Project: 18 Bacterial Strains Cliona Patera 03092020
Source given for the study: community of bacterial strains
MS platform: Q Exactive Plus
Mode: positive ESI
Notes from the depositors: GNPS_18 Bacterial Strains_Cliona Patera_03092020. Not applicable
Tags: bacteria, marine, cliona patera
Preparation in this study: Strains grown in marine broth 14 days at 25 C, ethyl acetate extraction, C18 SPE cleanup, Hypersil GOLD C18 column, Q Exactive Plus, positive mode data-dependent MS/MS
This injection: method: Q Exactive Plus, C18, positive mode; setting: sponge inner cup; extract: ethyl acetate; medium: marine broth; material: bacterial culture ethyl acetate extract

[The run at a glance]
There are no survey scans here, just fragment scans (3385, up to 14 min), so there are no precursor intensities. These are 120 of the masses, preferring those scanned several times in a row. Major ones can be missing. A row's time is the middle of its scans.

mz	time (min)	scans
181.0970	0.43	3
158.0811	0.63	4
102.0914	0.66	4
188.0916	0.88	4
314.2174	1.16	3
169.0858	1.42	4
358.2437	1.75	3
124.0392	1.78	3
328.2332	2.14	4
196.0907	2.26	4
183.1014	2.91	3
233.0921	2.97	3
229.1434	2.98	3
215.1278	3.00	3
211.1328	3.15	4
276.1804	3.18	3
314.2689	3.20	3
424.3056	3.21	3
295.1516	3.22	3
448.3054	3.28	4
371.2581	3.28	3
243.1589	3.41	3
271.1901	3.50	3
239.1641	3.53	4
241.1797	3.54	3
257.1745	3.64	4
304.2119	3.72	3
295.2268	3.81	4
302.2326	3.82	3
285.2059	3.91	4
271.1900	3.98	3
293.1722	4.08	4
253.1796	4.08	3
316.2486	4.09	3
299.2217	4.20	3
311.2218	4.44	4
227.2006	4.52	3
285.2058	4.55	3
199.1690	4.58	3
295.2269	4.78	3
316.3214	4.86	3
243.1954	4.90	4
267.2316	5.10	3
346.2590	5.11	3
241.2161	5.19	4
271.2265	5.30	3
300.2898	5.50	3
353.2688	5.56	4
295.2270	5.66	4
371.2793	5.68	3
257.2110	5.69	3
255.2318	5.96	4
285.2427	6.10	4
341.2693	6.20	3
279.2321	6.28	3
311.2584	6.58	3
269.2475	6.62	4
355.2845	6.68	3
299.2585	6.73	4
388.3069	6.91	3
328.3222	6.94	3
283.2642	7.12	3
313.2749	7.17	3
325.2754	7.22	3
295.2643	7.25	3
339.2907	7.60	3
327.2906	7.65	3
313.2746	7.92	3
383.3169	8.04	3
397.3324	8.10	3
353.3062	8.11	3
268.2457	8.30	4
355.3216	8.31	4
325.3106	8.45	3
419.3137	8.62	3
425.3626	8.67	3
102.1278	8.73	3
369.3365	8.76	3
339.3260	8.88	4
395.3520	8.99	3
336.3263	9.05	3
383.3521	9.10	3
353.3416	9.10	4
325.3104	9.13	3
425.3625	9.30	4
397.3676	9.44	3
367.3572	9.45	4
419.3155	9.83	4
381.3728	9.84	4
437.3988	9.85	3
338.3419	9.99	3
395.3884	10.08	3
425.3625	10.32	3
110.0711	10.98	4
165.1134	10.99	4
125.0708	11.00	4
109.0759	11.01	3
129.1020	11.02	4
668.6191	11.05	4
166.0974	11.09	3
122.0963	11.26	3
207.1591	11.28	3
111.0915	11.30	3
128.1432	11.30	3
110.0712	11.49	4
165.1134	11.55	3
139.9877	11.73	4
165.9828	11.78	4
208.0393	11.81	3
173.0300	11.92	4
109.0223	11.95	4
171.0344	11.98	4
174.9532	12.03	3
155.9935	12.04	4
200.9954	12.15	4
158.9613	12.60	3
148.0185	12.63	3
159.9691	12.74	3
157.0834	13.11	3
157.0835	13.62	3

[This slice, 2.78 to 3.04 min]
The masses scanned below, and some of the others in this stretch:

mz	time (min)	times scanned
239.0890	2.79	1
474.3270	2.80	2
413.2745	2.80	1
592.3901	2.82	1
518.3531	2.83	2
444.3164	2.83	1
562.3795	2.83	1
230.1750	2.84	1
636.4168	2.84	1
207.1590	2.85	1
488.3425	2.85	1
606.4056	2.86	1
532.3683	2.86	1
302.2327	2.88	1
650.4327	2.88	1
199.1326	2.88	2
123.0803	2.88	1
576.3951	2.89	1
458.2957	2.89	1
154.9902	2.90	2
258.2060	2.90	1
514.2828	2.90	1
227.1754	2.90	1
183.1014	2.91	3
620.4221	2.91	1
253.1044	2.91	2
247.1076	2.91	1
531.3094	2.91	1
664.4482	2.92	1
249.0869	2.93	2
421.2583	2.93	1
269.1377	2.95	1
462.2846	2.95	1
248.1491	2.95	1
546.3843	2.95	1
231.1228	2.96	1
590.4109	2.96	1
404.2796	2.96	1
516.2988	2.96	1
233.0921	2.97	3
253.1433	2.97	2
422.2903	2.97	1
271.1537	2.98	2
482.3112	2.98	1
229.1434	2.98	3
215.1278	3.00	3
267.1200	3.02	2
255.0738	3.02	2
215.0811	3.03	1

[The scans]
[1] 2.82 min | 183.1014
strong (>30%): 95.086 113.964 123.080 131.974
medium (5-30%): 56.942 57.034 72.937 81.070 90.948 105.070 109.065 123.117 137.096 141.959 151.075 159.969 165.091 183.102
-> Likely formula C10H14O3 ([M+H]+, ion C10H15O3+). This scan alone may not settle the call. Estimated probability 0.74.
Fragment ions: 183.102 = C10H15O3+ (precursor); 165.091 = C10H13O2+ loss of H2O; 151.075 = C9H11O2+ loss of CH4O; 137.096 = C9H13O+ loss of CH2O2; 123.080 = C8H11O+ loss of C2H4O2; 109.065 = C7H9O+ loss of C3H6O2; 105.070 = C8H9+ loss of C2H6O3; 95.086 = C7H11+ loss of C3H4O3; 81.070 = C6H9+; 57.034 = C3H5O+

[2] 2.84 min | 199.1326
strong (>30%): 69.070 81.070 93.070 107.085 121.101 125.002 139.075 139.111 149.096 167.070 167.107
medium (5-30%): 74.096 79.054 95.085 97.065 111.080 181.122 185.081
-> Likely formula C11H18O3 ([M+H]+, ion C11H19O3+). Estimated probability 0.76.
Fragment ions: 181.122 = C11H17O2+ loss of H2O; 167.107 = C10H15O2+ loss of CH4O; 149.096 = C10H13O+; 139.111 = C9H15O+ loss of C2H4O2; 139.075 = C8H11O2+ loss of C3H8O; 111.080 = C7H11O+ loss of C4H8O2; 107.085 = C8H11+ loss of C3H8O3; 97.065 = C6H9O+; 95.085 = C7H11+; 93.070 = C7H9+; 81.070 = C6H9+; 79.054 = C6H7+; 69.070 = C5H9+

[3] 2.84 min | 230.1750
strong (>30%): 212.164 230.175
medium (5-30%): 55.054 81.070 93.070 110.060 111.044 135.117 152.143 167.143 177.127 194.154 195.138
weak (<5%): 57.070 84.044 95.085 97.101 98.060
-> Likely formula C12H23NO3 ([M+H]+, ion C12H24NO3+). Estimated probability 0.90.
Fragment ions: 230.175 = C12H24NO3+ (precursor); 212.164 = C12H22NO2+ loss of H2O; 195.138 = C12H19O2+ loss of H2O + NH3; 194.154 = C12H20NO+ loss of 2 H2O; 177.127 = C12H17O+ loss of 2 H2O + NH3; 167.143 = C11H19O+ loss of CH5NO2; 152.143 = C10H18N+ loss of C2H6O3; 135.117 = C10H15+; 111.044 = C6H7O2+; 110.060 = C6H8NO+; 98.060 = C5H8NO+; 97.101 = C7H13+; 95.085 = C7H11+; 93.070 = C7H9+; 84.044 = C4H6NO+; 81.070 = C6H9+; 57.070 = C4H9+; 55.054 = C4H7+
Candidates for C12H23NO3 [M+H]+, with the chance of each: 12% CCCCCCCC(=O)C(N)CCC(=O)O (in silico); 3% CCCCCCCC(N)C(=O)CCC(=O)O (in silico); 85% not listed

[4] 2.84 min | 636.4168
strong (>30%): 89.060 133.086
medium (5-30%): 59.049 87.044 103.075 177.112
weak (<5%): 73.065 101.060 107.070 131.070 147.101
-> Likely formula C28H58O14 ([M+NH4]+, ion C28H62NO14+). Estimated probability 0.93. Likely class: Organooxygen compounds.
Fragment ions: 177.112 = C8H17O4+; 147.101 = C7H15O3+; 133.086 = C6H13O3+; 103.075 = C5H11O2+; 89.060 = C4H9O2+; 87.044 = C4H7O2+; 59.049 = C3H7O+
Candidates for C28H58O14 [M+NH4]+, with the chance of each: 19% CCOCCOCCOCCOCCOCCOCCOCCOCCOCCOCCOCCOCCOCCO; 13% OCCOCCOCCOCCOCCOCCOCCCCOCCOCCOCCOCCOCCOCCO (in silico); 68% not listed

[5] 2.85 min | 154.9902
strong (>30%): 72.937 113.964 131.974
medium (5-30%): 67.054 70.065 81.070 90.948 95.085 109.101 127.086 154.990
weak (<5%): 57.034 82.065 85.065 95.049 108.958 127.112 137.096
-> Likely inorganic or metal-containing ion. Estimated probability 0.80.

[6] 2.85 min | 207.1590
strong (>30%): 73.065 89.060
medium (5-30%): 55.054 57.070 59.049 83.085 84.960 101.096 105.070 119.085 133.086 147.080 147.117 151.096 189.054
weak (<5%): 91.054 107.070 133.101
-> Tentatively Triethylene glycol monobutyl ether, CCCCOCCOCCOCCO (C10H22O4, [M+H]+). Estimated probability 0.68. Likely class: Organooxygen compounds.
Fragment ions: 151.096 = C6H15O4+ loss of C4H8; 133.086 = C6H13O3+ loss of C4H10O; 119.085 = C9H11+; 107.070 = C4H11O3+; 105.070 = C8H9+; 101.096 = C6H13O+; 91.054 = C7H7+; 89.060 = C4H9O2+; 83.085 = C6H11+; 73.065 = C4H9O+; 59.049 = C3H7O+; 57.070 = C4H9+; 55.054 = C4H7+
Candidates for C10H22O4 [M+H]+, with the chance of each: 68% Triethylene glycol monobutyl ether, CCCCOCCOCCOCCO; 32% not listed

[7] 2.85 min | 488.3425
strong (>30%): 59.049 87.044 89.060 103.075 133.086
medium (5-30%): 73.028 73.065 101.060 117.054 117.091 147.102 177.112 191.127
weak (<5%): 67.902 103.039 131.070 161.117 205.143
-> Likely formula C22H46O10 ([M+NH4]+, ion C22H50NO10+). Estimated probability 0.98.
Fragment ions: 191.127 = C9H19O4+; 177.112 = C8H17O4+; 161.117 = C8H17O3+; 147.102 = C7H15O3+; 133.086 = C6H13O3+; 117.091 = C6H13O2+; 117.054 = C5H9O3+; 103.075 = C5H11O2+; 103.039 = C4H7O3+; 101.060 = C5H9O2+; 89.060 = C4H9O2+; 87.044 = C4H7O2+; 73.065 = C4H9O+; 73.028 = C3H5O2+; 59.049 = C3H7O+
Candidates for C22H46O10 [M+NH4]+, with the chance of each: 28% CCCOCCOCCOCCOCCOCCOCCOCCOCCOCCOC; 11% COCCOCCOCCOCCOCCOCCOCCOCCOCCOC(C)C; 61% not listed

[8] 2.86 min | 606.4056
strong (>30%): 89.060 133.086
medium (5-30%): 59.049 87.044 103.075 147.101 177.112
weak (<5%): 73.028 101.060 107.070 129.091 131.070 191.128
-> Likely formula C27H56O13 ([M+NH4]+, ion C27H60NO13+). Estimated probability 0.99.
Fragment ions: 177.112 = C8H17O4+; 147.101 = C7H15O3+; 133.086 = C6H13O3+; 103.075 = C5H11O2+; 89.060 = C4H9O2+; 87.044 = C4H7O2+; 59.049 = C3H7O+

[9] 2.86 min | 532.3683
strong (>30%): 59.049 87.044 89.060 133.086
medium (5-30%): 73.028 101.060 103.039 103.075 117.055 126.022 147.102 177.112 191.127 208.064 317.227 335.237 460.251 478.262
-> Likely formula C24H50O11 ([M+NH4]+, ion C24H54NO11+). Estimated probability 0.85.
Fragment ions: 191.127 = C9H19O4+; 177.112 = C8H17O4+; 147.102 = C7H15O3+; 133.086 = C6H13O3+; 117.055 = C5H9O3+; 103.075 = C5H11O2+; 103.039 = C4H7O3+; 101.060 = C5H9O2+; 89.060 = C4H9O2+; 87.044 = C4H7O2+; 73.028 = C3H5O2+; 59.049 = C3H7O+
Candidates for C24H50O11 [M+NH4]+, with the chance of each: 17% COCCOCCOCCOCCOCCOCCOCCOCCOCCOCCOC(C)C; 83% not listed

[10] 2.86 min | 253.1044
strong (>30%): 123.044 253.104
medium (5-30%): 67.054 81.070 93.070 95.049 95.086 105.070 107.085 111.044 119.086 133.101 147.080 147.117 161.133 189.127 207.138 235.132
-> Ion formula probably C11H18NaO5+. This ion alone may not settle the call. Estimated probability 0.56.
Fragment ions: 253.104 = C11H18NaO5+ (precursor); 147.080 = C10H11O+; 133.101 = C10H13+; 123.044 = C7H7O2+; 119.086 = C9H11+; 111.044 = C6H7O2+; 107.085 = C8H11+; 105.070 = C8H9+; 95.086 = C7H11+; 95.049 = C6H7O+; 93.070 = C7H9+; 81.070 = C6H9+; 67.054 = C5H7+

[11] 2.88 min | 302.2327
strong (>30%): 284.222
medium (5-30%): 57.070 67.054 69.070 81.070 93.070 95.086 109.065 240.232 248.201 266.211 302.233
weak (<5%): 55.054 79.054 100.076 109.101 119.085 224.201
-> Likely formula C16H31NO4 ([M+H]+, ion C16H32NO4+). Estimated probability 0.80.
Fragment ions: 302.233 = C16H32NO4+ (precursor); 284.222 = C16H30NO3+ loss of H2O; 266.211 = C16H28NO2+ loss of 2 H2O; 248.201 = C16H26NO+ loss of 3 H2O; 240.232 = C15H30NO+ loss of CH2O3; 224.201 = C14H26NO+ loss of C2H6O3; 119.085 = C9H11+; 109.101 = C8H13+; 109.065 = C7H9O+; 100.076 = C5H10NO+; 95.086 = C7H11+; 93.070 = C7H9+; 81.070 = C6H9+; 79.054 = C6H7+; 69.070 = C5H9+; 67.054 = C5H7+; 57.070 = C4H9+; 55.054 = C4H7+
Candidates for C16H31NO4 [M+H]+, with the chance of each: 18% CC1NC(CCCCCCCC(O)CC(=O)O)CCC1O (in silico); 82% not listed

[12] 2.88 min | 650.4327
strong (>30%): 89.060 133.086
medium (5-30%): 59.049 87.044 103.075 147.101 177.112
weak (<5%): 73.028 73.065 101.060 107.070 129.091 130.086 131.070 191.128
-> Likely formula C29H60O14 ([M+NH4]+, ion C29H64NO14+). Estimated probability 0.92.
Fragment ions: 177.112 = C8H17O4+; 147.101 = C7H15O3+; 133.086 = C6H13O3+; 103.075 = C5H11O2+; 101.060 = C5H9O2+; 89.060 = C4H9O2+; 87.044 = C4H7O2+; 59.049 = C3H7O+

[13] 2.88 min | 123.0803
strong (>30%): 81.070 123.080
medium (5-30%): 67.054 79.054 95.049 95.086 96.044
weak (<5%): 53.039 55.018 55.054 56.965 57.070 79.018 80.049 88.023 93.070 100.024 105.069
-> Composition C8H11O+; not identified further. Estimated probability 1.00.
Fragment ions: 123.080 = C8H11O+ (precursor); 105.069 = C8H9+ loss of H2O; 95.086 = C7H11+ loss of CO; 95.049 = C6H7O+ loss of C2H4; 93.070 = C7H9+ loss of CH2O; 81.070 = C6H9+ loss of C2H2O; 79.054 = C6H7+ loss of C2H4O; 67.054 = C5H7+ loss of C3H4O; 57.070 = C4H9+ loss of C4H2O; 55.054 = C4H7+ loss of C4H4O

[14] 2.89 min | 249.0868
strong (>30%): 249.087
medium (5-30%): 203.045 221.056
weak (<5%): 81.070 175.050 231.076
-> Likely formula C12H12N2O4 ([M+H]+, ion C12H13N2O4+). Estimated probability 0.98.
Fragment ions: 249.087 = C12H13N2O4+ (precursor); 231.076 = C12H11N2O3+ loss of H2O; 221.056 = C10H9N2O4+ loss of C2H4; 203.045 = C10H7N2O3+ loss of C2H6O; 175.050 = C9H7N2O2+ loss of C3H6O2
Candidates for C12H12N2O4 [M+H]+, with the chance of each: 10% Hydroxynalidixic acid, CCn1cc(C(=O)O)c(=O)c2ccc(CO)nc21; 4% CCn1cc(C(=O)O)c(=O)c2cc(O)c(C)nc21; 86% not listed

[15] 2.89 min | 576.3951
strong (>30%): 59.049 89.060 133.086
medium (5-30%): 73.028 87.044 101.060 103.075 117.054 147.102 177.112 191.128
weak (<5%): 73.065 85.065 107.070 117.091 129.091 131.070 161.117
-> Likely formula C26H54O12 ([M+NH4]+, ion C26H58NO12+). Estimated probability 0.98.
Fragment ions: 191.128 = C9H19O4+; 177.112 = C8H17O4+; 147.102 = C7H15O3+; 133.086 = C6H13O3+; 117.054 = C5H9O3+; 103.075 = C5H11O2+; 101.060 = C5H9O2+; 89.060 = C4H9O2+; 87.044 = C4H7O2+; 73.028 = C3H5O2+; 59.049 = C3H7O+
Candidates for C26H54O12 [M+NH4]+, with the chance of each: 21% COCCOCCOCCOCCOCCOCCOCCOCCOCCOCCOCCOC(C)C; 9% CCCOCCOCCOCCOCCOCCOCCOCCOCCOCCOCCOCCOC; 4% CCCOCCOCCOCCOCC(COCCOCCOCCOC)OCCOCCOCCOC; 66% not listed

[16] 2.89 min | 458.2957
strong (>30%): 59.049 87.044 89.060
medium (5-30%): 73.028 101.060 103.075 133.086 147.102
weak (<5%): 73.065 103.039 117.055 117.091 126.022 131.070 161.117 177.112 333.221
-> Likely formula C20H40O10 ([M+NH4]+, ion C20H44NO10+). Estimated probability 0.95.
Fragment ions: 147.102 = C7H15O3+; 133.086 = C6H13O3+; 131.070 = C6H11O3+; 117.055 = C5H9O3+; 103.075 = C5H11O2+; 101.060 = C5H9O2+; 89.060 = C4H9O2+; 87.044 = C4H7O2+; 73.028 = C3H5O2+; 59.049 = C3H7O+
Candidates for C20H40O10 [M+NH4]+, with the chance of each: 23% CCOC(=O)CCOCCOCCOCCOCCOCCOCCOCCOC; 14% CCOCCOCCOCCOCCOCCOCCOCCOCCC(=O)OC; 63% not listed

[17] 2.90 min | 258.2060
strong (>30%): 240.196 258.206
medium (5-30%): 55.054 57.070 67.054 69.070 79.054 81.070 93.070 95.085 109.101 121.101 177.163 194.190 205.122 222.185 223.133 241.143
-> Composition C14H28NO3+; not identified further. Estimated probability 0.98.
Fragment ions: 258.206 = C14H28NO3+ (precursor); 240.196 = C14H26NO2+ loss of H2O; 222.185 = C14H24NO+ loss of 2 H2O; 194.190 = C13H24N+ loss of CH2O2 + H2O; 177.163 = C13H21+; 109.101 = C8H13+; 95.085 = C7H11+; 93.070 = C7H9+; 81.070 = C6H9+; 79.054 = C6H7+; 69.070 = C5H9+; 67.054 = C5H7+; 57.070 = C4H9+; 55.054 = C4H7+

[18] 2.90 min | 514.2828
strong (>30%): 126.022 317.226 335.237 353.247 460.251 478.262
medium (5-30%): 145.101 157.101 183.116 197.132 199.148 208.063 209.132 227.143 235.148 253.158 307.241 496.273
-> Tentatively 7-oxo-taurodeoxycholate, CC(CCC(=O)NCCS(=O)(=O)O)C1CCC2C3C(=O)CC4CC(O)CCC4(C)C3CC(O)C12C (C26H43NO7S, [M+H]+). Estimated probability 0.53.
Fragment ions: 496.273 = C26H42NO6S+ loss of H2O; 478.262 = C26H40NO5S+ loss of 2 H2O; 460.251 = C26H38NO4S+ loss of 3 H2O; 353.247 = C24H33O2+; 335.237 = C24H31O+; 317.226 = C24H29+; 307.241 = C23H31+; 253.158 = C18H21O+; 235.148 = C18H19+; 227.143 = C16H19O+; 209.132 = C16H17+; 208.063 = C7H14NO4S+; 199.148 = C15H19+; 197.132 = C15H17+; 183.116 = C14H15+; 157.101 = C12H13+; 145.101 = C11H13+; 126.022 = C2H8NO3S+
Candidates for C26H43NO7S [M+H]+, with the chance of each: 53% 7-oxo-taurodeoxycholate, CC(CCC(=O)NCCS(=O)(=O)O)C1CCC2C3C(=O)CC4CC(O)CCC4(C)C3CC(O)C12C; 47% not listed

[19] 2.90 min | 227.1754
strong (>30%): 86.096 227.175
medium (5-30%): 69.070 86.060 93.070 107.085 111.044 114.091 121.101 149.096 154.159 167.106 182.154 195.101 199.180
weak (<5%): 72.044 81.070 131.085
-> Likely formula C12H22N2O2 ([M+H]+, ion C12H23N2O2+). Estimated probability 0.97. Likely class: Carboxylic acids and derivatives.
Fragment ions: 227.175 = C12H23N2O2+ (precursor); 199.180 = C11H23N2O+ loss of CO; 182.154 = C11H20NO+ loss of CH3NO; 167.106 = C10H15O2+ loss of C2H8N2; 154.159 = C10H20N+ loss of C2H3NO2; 149.096 = C10H13O+; 131.085 = C10H11+; 114.091 = C6H12NO+; 111.044 = C6H7O2+; 107.085 = C8H11+; 93.070 = C7H9+; 86.096 = C5H12N+; 86.060 = C4H8NO+; 81.070 = C6H9+; 72.044 = C3H6NO+; 69.070 = C5H9+
Candidates for C12H22N2O2 [M+H]+, with the chance of each: 44% Cyclo(L-leucyl-leucyl), CC(C)CC1NC(=O)C(CC(C)C)NC1=O; 17% Cyclo-(Leu-Ile), CCC(C)C1N=C(O)C(CC(C)C)N=C1O; 4% cyclo(L-isoleucyl-isoleucyl), CCC(C)C1NC(=O)C(C(C)CC)NC1=O; 35% not listed

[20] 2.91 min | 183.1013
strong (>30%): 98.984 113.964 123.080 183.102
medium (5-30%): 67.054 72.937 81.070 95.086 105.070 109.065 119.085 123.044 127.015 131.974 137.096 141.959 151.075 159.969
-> Likely formula C10H14O3 ([M+H]+, ion C10H15O3+). Some main peaks are unassigned, so the spectrum may be mixed.

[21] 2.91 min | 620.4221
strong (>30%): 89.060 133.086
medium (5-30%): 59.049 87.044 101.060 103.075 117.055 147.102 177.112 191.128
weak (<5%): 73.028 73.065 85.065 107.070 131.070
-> Likely formula C28H58O13 ([M+NH4]+, ion C28H62NO13+). Estimated probability 0.96. Likely class: Organooxygen compounds.
Fragment ions: 191.128 = C9H19O4+; 177.112 = C8H17O4+; 147.102 = C7H15O3+; 133.086 = C6H13O3+; 117.055 = C5H9O3+; 103.075 = C5H11O2+; 101.060 = C5H9O2+; 89.060 = C4H9O2+; 87.044 = C4H7O2+; 73.028 = C3H5O2+; 59.049 = C3H7O+

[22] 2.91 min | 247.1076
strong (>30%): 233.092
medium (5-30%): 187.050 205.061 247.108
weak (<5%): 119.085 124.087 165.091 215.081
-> Likely CCn1cc(C(=O)OC)c(=O)c2ccc(C)nc21 (C13H14N2O3, [M+H]+). Estimated probability 0.75.
Fragment ions: 247.108 = C13H15N2O3+ (precursor); 233.092 = C12H13N2O3+ loss of CH2; 205.061 = C10H9N2O3+ loss of C3H6; 187.050 = C10H7N2O2+ loss of C3H8O
Candidates for C13H14N2O3 [M+H]+, with the chance of each: 75% CCn1cc(C(=O)OC)c(=O)c2ccc(C)nc21; 25% not listed

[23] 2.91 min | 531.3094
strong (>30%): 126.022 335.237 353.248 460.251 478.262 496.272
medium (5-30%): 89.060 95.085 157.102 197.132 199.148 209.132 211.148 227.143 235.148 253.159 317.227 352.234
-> Comes out with scan 18, and together they fit one molecule, C26H43NO7S, as [M+H]+ there and [M+NH4]+ here. That would make the ion C26H47N2O7S+.
Fragment ions: 496.272 = C26H42NO6S+ loss of H2O + NH3; 478.262 = C26H40NO5S+ loss of 2 H2O + NH3; 460.251 = C26H38NO4S+; 227.143 = C16H19O+; 211.148 = C16H19+; 199.148 = C15H19+; 197.132 = C15H17+; 157.102 = C12H13+; 126.022 = C2H8NO3S+; 95.085 = C7H11+

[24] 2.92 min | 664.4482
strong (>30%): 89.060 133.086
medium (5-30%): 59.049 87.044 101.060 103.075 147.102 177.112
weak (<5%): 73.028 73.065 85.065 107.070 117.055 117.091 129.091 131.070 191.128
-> Likely formula C30H62O14 ([M+NH4]+, ion C30H66NO14+). Estimated probability 0.97.
Fragment ions: 177.112 = C8H17O4+; 147.102 = C7H15O3+; 133.086 = C6H13O3+; 131.070 = C6H11O3+; 103.075 = C5H11O2+; 101.060 = C5H9O2+; 89.060 = C4H9O2+; 87.044 = C4H7O2+; 59.049 = C3H7O+

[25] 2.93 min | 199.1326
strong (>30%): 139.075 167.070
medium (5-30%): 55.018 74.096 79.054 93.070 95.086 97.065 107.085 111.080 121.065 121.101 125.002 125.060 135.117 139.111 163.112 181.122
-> Likely formula C11H18O3 ([M+H]+, ion C11H19O3+). Estimated probability 0.79.
Fragment ions: 181.122 = C11H17O2+ loss of H2O; 163.112 = C11H15O+ loss of 2 H2O; 139.111 = C9H15O+ loss of C2H4O2; 139.075 = C8H11O2+ loss of C3H8O; 135.117 = C10H15+ loss of CH2O2 + H2O; 125.060 = C7H9O2+ loss of C4H10O; 121.065 = C8H9O+; 111.080 = C7H11O+ loss of C4H8O2; 107.085 = C8H11+ loss of C3H8O3; 97.065 = C6H9O+; 95.086 = C7H11+; 93.070 = C7H9+; 79.054 = C6H7+; 55.018 = C3H3O+

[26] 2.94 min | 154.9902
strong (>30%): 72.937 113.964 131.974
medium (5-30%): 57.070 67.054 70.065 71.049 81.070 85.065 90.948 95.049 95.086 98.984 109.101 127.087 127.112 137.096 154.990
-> Likely iron adduct ion: FeC4H7N2O+. Estimated probability 0.96.

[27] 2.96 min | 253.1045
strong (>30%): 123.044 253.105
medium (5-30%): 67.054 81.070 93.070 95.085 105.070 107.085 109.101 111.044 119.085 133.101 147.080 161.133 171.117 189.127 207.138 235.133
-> Likely formula C11H18O5 ([M+Na]+, ion C11H18NaO5+). This ion alone may not settle the call. Estimated probability 0.92.
Fragment ions: 253.105 = C11H18NaO5+ (precursor); 147.080 = C10H11O+; 133.101 = C10H13+; 123.044 = C7H7O2+; 119.085 = C9H11+; 111.044 = C6H7O2+; 109.101 = C8H13+; 107.085 = C8H11+; 105.070 = C8H9+; 95.085 = C7H11+; 93.070 = C7H9+; 81.070 = C6H9+; 67.054 = C5H7+

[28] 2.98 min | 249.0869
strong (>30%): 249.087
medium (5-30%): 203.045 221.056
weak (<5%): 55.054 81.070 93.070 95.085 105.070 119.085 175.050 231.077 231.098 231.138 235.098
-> Likely formula C12H12N2O4 ([M+H]+, ion C12H13N2O4+). Estimated probability 0.97.
Fragment ions: 249.087 = C12H13N2O4+ (precursor); 231.077 = C12H11N2O3+ loss of H2O; 221.056 = C10H9N2O4+ loss of C2H4; 203.045 = C10H7N2O3+ loss of C2H6O; 175.050 = C9H7N2O2+ loss of C3H6O2; 105.070 = C8H9+
Candidates for C12H12N2O4 [M+H]+, with the chance of each: 10% Hydroxynalidixic acid, CCn1cc(C(=O)O)c(=O)c2ccc(CO)nc21; 4% CCn1cc(C(=O)O)c(=O)c2cc(O)c(C)nc21; 86% not listed

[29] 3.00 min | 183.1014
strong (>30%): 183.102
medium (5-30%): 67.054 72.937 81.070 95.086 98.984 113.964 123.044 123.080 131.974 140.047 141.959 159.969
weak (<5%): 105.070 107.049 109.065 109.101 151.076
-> Likely formula C10H14O3 ([M+H]+, ion C10H15O3+). Estimated probability 0.75.
Fragment ions: 183.102 = C10H15O3+ (precursor); 151.076 = C9H11O2+ loss of CH4O; 140.047 = C7H8O3+•; 123.080 = C8H11O+ loss of C2H4O2; 123.044 = C7H7O2+ loss of C3H8O; 109.101 = C8H13+ loss of C2H2O3; 109.065 = C7H9O+ loss of C3H6O2; 107.049 = C7H7O+ loss of C3H8O2; 105.070 = C8H9+ loss of C2H6O3; 95.086 = C7H11+ loss of C3H4O3; 81.070 = C6H9+; 67.054 = C5H7+

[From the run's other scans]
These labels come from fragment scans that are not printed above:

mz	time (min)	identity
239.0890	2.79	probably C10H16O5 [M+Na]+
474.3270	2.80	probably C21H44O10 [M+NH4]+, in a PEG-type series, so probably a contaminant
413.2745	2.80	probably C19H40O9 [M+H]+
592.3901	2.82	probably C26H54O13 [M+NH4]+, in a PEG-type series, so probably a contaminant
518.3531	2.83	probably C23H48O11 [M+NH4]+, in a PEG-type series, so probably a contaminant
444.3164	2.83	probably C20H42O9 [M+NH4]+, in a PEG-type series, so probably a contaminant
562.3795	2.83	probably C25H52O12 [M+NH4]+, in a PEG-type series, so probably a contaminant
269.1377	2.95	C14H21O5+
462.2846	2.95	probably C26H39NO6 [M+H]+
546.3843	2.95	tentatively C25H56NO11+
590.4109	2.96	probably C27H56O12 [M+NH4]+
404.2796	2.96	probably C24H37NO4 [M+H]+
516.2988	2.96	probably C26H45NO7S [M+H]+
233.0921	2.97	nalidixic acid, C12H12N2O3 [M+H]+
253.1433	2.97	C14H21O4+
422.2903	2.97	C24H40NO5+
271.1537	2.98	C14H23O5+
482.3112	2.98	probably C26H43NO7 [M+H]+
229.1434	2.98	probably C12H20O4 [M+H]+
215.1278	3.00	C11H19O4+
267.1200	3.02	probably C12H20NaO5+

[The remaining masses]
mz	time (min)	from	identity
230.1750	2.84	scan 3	probably C12H23NO3 [M+H]+
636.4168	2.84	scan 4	probably C28H58O14 [M+NH4]+, in a PEG-type series, so probably a contaminant
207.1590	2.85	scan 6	tentatively Triethylene glycol monobutyl ether, C10H22O4 [M+H]+, usually a lab contaminant
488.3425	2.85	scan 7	probably C22H46O10 [M+NH4]+, in a PEG-type series, so probably a contaminant
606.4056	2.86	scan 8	probably C27H56O13 [M+NH4]+, in a PEG-type series, so probably a contaminant
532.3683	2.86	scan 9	probably C24H50O11 [M+NH4]+, in a PEG-type series, so probably a contaminant
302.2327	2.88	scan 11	probably C16H31NO4 [M+H]+
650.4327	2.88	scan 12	probably C29H60O14 [M+NH4]+, in a PEG-type series, so probably a contaminant
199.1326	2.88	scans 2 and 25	probably C11H18O3 [M+H]+
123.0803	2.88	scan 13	C8H11O+
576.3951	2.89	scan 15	probably C26H54O12 [M+NH4]+, in a PEG-type series, so probably a contaminant
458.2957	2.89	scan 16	probably C20H40O10 [M+NH4]+
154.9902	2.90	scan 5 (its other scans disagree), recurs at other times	probably an inorganic or metal-containing ion (perhaps background, or a peak's tail)
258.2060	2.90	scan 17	C14H28NO3+
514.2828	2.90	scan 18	tentatively 7-oxo-taurodeoxycholate, C26H43NO7S [M+H]+
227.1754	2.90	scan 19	probably C12H22N2O2 [M+H]+
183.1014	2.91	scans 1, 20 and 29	probably C10H14O3 [M+H]+
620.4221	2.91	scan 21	probably C28H58O13 [M+NH4]+, in a PEG-type series, so probably a contaminant
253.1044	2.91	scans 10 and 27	probably C11H18O5 [M+Na]+
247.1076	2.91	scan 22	likely CCn1cc(C(=O)OC)c(=O)c2ccc(C)nc21, C13H14N2O3 [M+H]+
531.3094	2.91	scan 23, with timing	probably [M+NH4]+ of the molecule that gives 514.2828 (tentatively 7-oxo-taurodeoxycholate)
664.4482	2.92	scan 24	probably C30H62O14 [M+NH4]+, in a PEG-type series, so probably a contaminant
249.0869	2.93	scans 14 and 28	probably C12H12N2O4 [M+H]+
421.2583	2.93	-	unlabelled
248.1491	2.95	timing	probably [M+NH4]+ of the molecule that gives 253.1044 (C11H18O5)
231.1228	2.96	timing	probably [M+H]+ of the molecule that gives 253.1044 (C11H18O5)
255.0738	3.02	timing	probably [M+Na]+ of the molecule that gives 233.0921 (nalidixic acid)
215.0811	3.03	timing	probably [M+H-H2O]+ of the molecule that gives 233.0921 (nalidixic acid)

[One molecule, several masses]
- At 2.90 min, 2 masses probably come from one molecule, tentatively 7-oxo-taurodeoxycholate (C26H43NO7S): 514.2828 [M+H]+ and 531.3094 [M+NH4]+.
- At 2.91 min, 3 masses probably come from one molecule, C11H18O5: 253.1044 [M+Na]+, 231.1228 [M+H]+ and 248.1491 [M+NH4]+.
- At 2.97 min, 3 masses probably come from one molecule, nalidixic acid (C12H12N2O3): 233.0921 [M+H]+, 255.0738 [M+Na]+ and 215.0811 [M+H-H2O]+.